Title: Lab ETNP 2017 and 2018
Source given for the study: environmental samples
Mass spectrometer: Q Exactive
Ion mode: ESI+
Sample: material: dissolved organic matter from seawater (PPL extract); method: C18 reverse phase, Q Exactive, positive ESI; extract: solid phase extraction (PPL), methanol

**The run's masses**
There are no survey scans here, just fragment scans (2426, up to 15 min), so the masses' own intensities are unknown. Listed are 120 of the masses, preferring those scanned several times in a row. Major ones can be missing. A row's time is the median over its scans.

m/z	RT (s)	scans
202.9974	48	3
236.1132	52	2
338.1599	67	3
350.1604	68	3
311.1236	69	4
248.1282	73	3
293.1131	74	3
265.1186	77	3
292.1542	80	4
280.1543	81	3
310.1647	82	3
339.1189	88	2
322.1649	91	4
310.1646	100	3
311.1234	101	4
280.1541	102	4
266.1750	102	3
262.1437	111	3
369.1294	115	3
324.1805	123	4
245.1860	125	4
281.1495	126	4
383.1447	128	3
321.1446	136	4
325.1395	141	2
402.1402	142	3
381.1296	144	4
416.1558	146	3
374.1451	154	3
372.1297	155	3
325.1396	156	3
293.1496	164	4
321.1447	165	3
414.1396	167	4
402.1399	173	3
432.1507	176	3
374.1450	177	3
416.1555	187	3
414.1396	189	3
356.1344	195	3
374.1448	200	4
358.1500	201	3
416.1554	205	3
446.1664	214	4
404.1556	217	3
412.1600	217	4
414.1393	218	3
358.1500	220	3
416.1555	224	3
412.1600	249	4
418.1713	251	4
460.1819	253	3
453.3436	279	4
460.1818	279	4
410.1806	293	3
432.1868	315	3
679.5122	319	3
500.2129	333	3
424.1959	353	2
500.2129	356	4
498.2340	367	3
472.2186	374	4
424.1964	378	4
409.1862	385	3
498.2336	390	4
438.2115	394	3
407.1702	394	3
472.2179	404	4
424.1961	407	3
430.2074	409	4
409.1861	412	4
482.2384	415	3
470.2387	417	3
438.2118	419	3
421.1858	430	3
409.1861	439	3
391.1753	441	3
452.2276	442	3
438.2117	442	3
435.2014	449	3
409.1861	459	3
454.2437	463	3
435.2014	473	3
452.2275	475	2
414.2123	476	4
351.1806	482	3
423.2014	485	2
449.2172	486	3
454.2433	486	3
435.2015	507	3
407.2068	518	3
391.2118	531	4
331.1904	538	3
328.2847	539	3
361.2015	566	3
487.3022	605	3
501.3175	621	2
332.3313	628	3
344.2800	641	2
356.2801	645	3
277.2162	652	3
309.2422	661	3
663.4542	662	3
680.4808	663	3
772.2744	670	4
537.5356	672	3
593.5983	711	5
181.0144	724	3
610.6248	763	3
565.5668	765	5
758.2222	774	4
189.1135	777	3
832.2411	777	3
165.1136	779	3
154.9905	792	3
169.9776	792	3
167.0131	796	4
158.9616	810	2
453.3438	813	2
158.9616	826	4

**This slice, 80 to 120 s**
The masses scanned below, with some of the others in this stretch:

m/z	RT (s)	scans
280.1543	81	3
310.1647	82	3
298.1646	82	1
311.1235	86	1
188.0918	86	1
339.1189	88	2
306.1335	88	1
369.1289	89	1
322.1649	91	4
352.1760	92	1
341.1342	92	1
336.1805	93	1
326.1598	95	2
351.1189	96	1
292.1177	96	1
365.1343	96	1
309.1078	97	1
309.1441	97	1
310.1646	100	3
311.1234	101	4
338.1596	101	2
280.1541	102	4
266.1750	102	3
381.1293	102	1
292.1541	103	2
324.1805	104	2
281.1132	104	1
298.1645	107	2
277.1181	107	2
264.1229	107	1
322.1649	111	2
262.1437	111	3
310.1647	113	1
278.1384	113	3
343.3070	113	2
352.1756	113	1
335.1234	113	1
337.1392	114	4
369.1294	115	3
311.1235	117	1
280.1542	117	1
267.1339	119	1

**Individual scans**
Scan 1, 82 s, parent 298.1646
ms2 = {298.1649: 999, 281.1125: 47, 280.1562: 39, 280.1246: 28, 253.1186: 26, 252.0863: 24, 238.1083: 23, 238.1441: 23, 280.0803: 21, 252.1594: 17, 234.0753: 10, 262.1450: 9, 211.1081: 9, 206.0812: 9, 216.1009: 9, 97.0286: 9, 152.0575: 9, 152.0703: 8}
Tentative composition C15H24NO5+. A better scan would help confirm this.

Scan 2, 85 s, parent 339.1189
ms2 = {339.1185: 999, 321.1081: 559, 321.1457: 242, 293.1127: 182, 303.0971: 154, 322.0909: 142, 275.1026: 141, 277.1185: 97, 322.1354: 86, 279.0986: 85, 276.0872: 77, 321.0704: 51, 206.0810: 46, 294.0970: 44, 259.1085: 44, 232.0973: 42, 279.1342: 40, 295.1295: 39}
C15H19N2O7+; most likely C15H18N2O7 as [M+H]+. No structure assigned. Estimated probability 0.86.
Assigned peaks:
- 339.1185: precursor
- 322.0909: C15H16NO7+
- 321.1081: C15H17N2O6+
- 303.0971: C15H15N2O5+
- 295.1295: C14H19N2O5+
- 294.0970: C14H16NO6+
- 293.1127: C14H17N2O5+
- 279.0986: C13H15N2O5+
- 277.1185: C14H17N2O4+
- 276.0872: C14H14NO5+
- 275.1026: C14H15N2O4+
- 259.1085: C14H15N2O3+
- 232.0973: C13H14NO3+
- 206.0810: C11H12NO3+

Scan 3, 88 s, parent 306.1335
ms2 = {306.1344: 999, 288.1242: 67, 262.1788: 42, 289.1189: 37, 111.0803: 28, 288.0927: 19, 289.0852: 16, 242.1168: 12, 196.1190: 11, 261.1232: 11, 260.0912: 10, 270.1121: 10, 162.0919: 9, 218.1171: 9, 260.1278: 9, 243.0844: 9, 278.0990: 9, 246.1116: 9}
Neutral losses: 2 H2O to 270.1121, CH2O2 to 260.1278, C2H6O to 260.0912, CH2O2 + H2O to 242.1168. Low-mass fragments fit 111.0803 C7H11O+.

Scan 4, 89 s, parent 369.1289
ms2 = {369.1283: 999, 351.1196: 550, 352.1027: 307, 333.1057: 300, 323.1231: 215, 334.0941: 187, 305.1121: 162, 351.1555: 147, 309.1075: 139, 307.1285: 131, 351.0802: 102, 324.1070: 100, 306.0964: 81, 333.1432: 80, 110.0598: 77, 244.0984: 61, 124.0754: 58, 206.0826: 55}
Tentative composition C16H21N2O8+. This ion alone may not settle the call. Estimated probability 0.78.
Assigned peaks:
- 369.1283: precursor
- 352.1027: C16H18NO8+
- 351.1196: C16H19N2O7+
- 324.1070: C15H18NO7+
- 323.1231: C15H19N2O6+
- 309.1075: C14H17N2O6+
- 307.1285: C15H19N2O5+
- 306.0964: C15H16NO6+
- 305.1121: C15H17N2O5+
- 124.0754: C7H10NO+
- 110.0598: C6H8NO+

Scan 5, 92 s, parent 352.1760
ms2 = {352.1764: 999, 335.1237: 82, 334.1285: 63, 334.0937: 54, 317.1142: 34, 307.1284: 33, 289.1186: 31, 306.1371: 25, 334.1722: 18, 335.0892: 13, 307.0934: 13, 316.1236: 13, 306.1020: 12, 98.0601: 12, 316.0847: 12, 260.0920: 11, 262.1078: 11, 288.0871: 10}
Low-mass fragments fit 98.0601 C5H8NO+.

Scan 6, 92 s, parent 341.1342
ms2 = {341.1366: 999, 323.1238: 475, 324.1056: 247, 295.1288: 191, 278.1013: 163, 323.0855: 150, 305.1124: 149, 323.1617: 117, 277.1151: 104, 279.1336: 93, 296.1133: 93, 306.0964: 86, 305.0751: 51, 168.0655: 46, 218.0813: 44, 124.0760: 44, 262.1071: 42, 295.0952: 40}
Neutral losses: H2O to 323.1238, 2 H2O to 305.1124, CH3NO to 296.1133, CH2O2 to 295.1288. Low-mass fragments fit 168.0655 C8H10NO3+, 124.0760 C7H10NO+.

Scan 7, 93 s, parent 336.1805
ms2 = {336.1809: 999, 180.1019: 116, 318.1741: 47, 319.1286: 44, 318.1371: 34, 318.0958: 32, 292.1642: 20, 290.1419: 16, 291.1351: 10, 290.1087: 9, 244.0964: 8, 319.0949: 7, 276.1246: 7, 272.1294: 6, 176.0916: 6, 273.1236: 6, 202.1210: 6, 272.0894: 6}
Tentative composition C18H26NO5+. A better scan would help confirm this.

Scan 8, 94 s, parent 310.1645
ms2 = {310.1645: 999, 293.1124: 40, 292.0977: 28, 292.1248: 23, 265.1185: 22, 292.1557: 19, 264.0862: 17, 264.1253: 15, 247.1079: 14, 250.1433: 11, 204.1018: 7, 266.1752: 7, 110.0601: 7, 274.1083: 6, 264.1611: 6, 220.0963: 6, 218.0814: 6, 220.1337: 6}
Reads as metal adduct ion. Estimated probability 0.57.

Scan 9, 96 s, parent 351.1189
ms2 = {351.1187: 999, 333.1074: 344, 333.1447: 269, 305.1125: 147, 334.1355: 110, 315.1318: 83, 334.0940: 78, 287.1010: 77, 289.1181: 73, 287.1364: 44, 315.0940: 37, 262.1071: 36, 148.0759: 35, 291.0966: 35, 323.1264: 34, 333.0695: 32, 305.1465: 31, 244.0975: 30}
Tentative composition C16H19N2O7+. A better scan would help confirm this. Estimated probability 0.82.
Assigned peaks:
- 351.1187: precursor
- 333.1074: C16H17N2O6+
- 305.1125: C15H17N2O5+
- 291.0966: C14H15N2O5+
- 289.1181: C15H17N2O4+
- 287.1010: C12H17NO7+•
- 262.1071: C14H16NO4+
- 244.0975: C14H14NO3+
- 148.0759: C9H10NO+

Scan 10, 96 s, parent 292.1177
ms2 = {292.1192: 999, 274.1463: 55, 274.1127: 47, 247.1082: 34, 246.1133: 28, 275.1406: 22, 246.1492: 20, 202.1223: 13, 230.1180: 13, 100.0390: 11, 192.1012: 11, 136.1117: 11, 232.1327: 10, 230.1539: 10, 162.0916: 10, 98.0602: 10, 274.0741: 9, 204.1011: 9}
Neutral losses: CH2O2 to 246.1133. Low-mass fragments fit 136.1117 C9H14N+, 100.0390 C4H6NO2+, 98.0602 C5H8NO+.

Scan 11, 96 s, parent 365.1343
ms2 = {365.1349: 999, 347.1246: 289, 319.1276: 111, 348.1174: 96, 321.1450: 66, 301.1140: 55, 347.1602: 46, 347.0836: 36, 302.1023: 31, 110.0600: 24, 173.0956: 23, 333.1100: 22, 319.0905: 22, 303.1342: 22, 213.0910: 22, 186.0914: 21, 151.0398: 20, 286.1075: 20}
Tentative composition C17H21N2O7+. Estimated probability 0.77.
Assigned peaks:
- 365.1349: precursor
- 347.1246: C17H19N2O6+
- 321.1450: C16H21N2O5+
- 319.1276: C16H19N2O5+
- 303.1342: C16H19N2O4+
- 302.1023: C16H16NO5+
- 286.1075: C16H16NO4+
- 213.0910: C14H13O2+
- 186.0914: C12H12NO+
- 173.0956: C12H13O+
- 151.0398: C8H7O3+
- 110.0600: C6H8NO+

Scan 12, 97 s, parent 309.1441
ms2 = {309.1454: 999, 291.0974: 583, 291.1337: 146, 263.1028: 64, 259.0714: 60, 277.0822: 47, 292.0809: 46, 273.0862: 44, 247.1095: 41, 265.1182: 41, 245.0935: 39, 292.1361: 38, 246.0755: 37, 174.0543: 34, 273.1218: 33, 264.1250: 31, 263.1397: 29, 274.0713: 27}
Neutral losses: H2O to 291.1337, C2H6O to 263.1028.

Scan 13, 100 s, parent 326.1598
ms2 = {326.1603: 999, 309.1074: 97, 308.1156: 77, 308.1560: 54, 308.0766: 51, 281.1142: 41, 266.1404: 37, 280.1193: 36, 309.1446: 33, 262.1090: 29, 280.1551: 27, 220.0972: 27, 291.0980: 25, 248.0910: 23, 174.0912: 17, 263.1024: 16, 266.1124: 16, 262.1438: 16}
Tentative composition C16H24NO6+. This spectrum alone may not be enough to confirm it.

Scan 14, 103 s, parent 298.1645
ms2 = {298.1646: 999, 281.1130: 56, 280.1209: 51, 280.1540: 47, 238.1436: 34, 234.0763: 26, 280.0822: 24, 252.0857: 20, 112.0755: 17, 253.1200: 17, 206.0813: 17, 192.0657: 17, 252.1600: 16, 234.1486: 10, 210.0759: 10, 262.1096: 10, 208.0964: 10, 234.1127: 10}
C15H24NO5+; most likely C15H23NO5 as [M+H]+. No structure assigned. A better scan would help confirm this. Estimated probability 0.70.
Assigned peaks:
- 298.1646: precursor
- 280.1540: C15H22NO4+
- 252.1600: C14H22NO3+
- 238.1436: C13H20NO3+
- 234.1486: C14H20NO2+
- 234.1127: C13H16NO3+
- 210.0759: C10H12NO4+
- 208.0964: C11H14NO3+
- 112.0755: C6H10NO+
Ranked candidates for C15H23NO5 [M+H]+:
- CC1CCC2C(C)C(=O)N(O)C3OC4(C)CCC1C23OO4 (31%)
- other (69%)

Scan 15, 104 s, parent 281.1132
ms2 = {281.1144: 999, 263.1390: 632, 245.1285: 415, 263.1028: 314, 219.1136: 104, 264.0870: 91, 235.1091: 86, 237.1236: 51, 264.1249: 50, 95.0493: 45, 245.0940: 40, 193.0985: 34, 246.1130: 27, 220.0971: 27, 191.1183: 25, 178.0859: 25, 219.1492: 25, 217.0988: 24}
Ion formula C13H17N2O5+; adduct and structure open. A better scan would help confirm this.

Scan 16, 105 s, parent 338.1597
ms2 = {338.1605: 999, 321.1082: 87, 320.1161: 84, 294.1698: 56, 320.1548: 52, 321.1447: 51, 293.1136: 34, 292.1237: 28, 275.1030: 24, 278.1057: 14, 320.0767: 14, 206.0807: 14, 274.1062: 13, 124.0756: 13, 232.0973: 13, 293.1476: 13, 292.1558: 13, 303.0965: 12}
Neutral losses: CO2 to 294.1698. Low-mass fragments fit 124.0756 C7H10NO+.

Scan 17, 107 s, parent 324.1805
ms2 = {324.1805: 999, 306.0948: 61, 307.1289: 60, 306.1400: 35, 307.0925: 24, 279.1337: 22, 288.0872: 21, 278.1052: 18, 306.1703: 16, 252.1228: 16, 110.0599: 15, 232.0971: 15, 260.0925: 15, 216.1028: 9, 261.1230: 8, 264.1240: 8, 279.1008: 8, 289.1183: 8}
Tentative composition C17H26NO5+. A better scan would help confirm this.

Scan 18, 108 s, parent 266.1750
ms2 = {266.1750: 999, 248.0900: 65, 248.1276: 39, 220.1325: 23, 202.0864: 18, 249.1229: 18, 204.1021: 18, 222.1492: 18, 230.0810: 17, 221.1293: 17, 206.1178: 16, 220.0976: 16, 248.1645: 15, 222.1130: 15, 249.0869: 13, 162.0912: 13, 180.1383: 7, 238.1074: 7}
Ion formula C15H24NO3+; adduct and structure open. A better scan would help confirm this.

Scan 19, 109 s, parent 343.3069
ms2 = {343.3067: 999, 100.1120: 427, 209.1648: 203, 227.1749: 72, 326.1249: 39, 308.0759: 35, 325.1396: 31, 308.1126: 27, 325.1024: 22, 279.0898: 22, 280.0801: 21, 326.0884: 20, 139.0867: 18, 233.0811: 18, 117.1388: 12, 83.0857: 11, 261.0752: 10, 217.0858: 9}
C18H39N4O2+; most likely C18H38N4O2 as [M+H]+. No structure assigned. A better scan would help confirm this. Estimated probability 0.86.
Assigned peaks:
- 343.3067: precursor
- 227.1749: C12H23N2O2+
- 139.0867: C7H11N2O+
- 100.1120: C6H14N+
Ranked candidates for C18H38N4O2 [M+H]+:
- N,N'-bis(6-aminohexyl)hexanediamide, NCCCCCCNC(=O)CCCCC(=O)NCCCCCCN (28%)
- other (72%)

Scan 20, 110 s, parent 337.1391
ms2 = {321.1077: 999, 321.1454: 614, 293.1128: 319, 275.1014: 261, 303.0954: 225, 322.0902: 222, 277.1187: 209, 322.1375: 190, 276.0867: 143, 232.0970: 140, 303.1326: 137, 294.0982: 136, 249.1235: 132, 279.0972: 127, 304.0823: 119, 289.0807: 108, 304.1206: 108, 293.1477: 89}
Tentative composition C16H21N2O6+. A better scan would help confirm this. Estimated probability 0.79.
Assigned peaks:
- 321.1077: C15H17N2O6+
- 294.0982: C14H16NO6+
- 293.1128: C14H17N2O5+
- 279.0972: C13H15N2O5+
- 277.1187: C14H17N2O4+
- 276.0867: C14H14NO5+
- 249.1235: C13H17N2O3+
- 232.0970: C13H14NO3+

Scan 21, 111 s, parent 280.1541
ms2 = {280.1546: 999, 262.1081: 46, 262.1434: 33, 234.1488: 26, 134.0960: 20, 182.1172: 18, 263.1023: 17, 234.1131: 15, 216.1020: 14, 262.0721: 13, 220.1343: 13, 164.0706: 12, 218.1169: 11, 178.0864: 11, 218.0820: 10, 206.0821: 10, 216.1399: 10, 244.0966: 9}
Comes out with scan 14, and together they fit one molecule, C15H23NO5, as [M+H]+ there and [M+H-H2O]+ here. The ion is then C15H22NO4+.
Assigned peaks:
- 280.1546: precursor
- 262.1434: C15H20NO3+
- 234.1488: C14H20NO2+
- 234.1131: C13H16NO3+
- 218.1169: C13H16NO2+
- 218.0820: C12H12NO3+
- 216.1020: C13H14NO2+
- 206.0821: C11H12NO3+
- 182.1172: C10H16NO2+
- 178.0864: C10H12NO2+
- 164.0706: C9H10NO2+
- 134.0960: C9H12N+

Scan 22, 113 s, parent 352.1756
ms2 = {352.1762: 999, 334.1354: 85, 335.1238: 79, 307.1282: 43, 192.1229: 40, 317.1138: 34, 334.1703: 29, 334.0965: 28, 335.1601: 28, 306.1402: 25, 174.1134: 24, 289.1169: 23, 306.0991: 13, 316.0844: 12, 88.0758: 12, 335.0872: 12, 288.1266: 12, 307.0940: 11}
Ion formula C18H26NO6+; adduct and structure open. A better scan would help confirm this.

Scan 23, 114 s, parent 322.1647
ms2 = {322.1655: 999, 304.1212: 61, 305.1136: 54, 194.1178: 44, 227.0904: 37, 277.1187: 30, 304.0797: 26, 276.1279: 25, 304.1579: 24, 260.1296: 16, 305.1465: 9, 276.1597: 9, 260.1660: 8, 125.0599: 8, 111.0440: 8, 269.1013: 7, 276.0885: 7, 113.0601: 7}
Tentative composition C17H24NO5+. A better scan would help confirm this.

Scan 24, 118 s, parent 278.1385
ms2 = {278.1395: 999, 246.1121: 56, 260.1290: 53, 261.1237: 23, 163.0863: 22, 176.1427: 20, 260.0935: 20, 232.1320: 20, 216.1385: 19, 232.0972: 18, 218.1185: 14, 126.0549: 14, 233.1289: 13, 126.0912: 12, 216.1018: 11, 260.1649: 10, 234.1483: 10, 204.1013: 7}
C15H20NO4+; most likely C15H19NO4 as [M+H]+. No structure assigned. Estimated probability 0.81.
Assigned peaks:
- 278.1395: precursor
- 260.1290: C15H18NO3+
- 246.1121: C14H16NO3+
- 234.1483: C14H20NO2+
- 232.0972: C13H14NO3+
- 218.1185: C13H16NO2+
- 216.1385: C14H18NO+
- 216.1018: C13H14NO2+
- 204.1013: C12H14NO2+
- 176.1427: C12H18N+
- 126.0912: C7H12NO+
- 126.0549: C6H8NO2+

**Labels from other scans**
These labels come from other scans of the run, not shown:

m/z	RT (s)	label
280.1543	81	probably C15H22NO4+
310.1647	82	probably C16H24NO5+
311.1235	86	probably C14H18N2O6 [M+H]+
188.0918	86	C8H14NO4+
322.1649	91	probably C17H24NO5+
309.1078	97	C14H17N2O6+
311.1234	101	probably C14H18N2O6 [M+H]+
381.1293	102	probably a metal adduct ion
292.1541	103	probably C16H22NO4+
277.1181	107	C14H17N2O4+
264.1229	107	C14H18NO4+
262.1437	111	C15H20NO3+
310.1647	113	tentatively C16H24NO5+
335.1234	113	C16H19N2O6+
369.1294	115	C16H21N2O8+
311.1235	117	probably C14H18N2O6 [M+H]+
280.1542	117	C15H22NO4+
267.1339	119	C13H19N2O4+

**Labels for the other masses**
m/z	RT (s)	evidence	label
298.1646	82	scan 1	tentatively C15H24NO5+
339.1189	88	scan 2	probably C15H18N2O7 [M+H]+
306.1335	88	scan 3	not assigned
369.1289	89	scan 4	tentatively C16H21N2O8+
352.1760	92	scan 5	not assigned
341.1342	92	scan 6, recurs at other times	not assigned (perhaps background, or a peak's tail)
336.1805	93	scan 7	tentatively C18H26NO5+
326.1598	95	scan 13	tentatively C16H24NO6+
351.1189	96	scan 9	tentatively C16H19N2O7+
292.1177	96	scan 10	not assigned
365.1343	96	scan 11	tentatively C17H21N2O7+
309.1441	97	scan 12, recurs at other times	not assigned (perhaps background, or a peak's tail)
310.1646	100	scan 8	probably a metal adduct ion
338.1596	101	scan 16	not assigned
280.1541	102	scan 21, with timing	probably [M+H-H2O]+ of the molecule that gives 298.1645 (C15H23NO5)
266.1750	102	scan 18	probably C15H24NO3+
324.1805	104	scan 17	tentatively C17H26NO5+
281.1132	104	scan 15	probably C13H17N2O5+
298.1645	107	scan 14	probably C15H23NO5 [M+H]+
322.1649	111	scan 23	tentatively C17H24NO5+
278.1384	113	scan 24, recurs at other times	probably C15H19NO4 [M+H]+ (perhaps background, or a peak's tail)
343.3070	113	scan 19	probably C18H38N4O2 [M+H]+
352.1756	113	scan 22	probably C18H26NO6+
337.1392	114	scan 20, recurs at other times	tentatively C16H21N2O6+ (perhaps background, or a peak's tail)

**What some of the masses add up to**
- At 107 s, 2 masses probably come from one molecule, C15H23NO5: 298.1645 [M+H]+ and 280.1541 [M+H-H2O]+.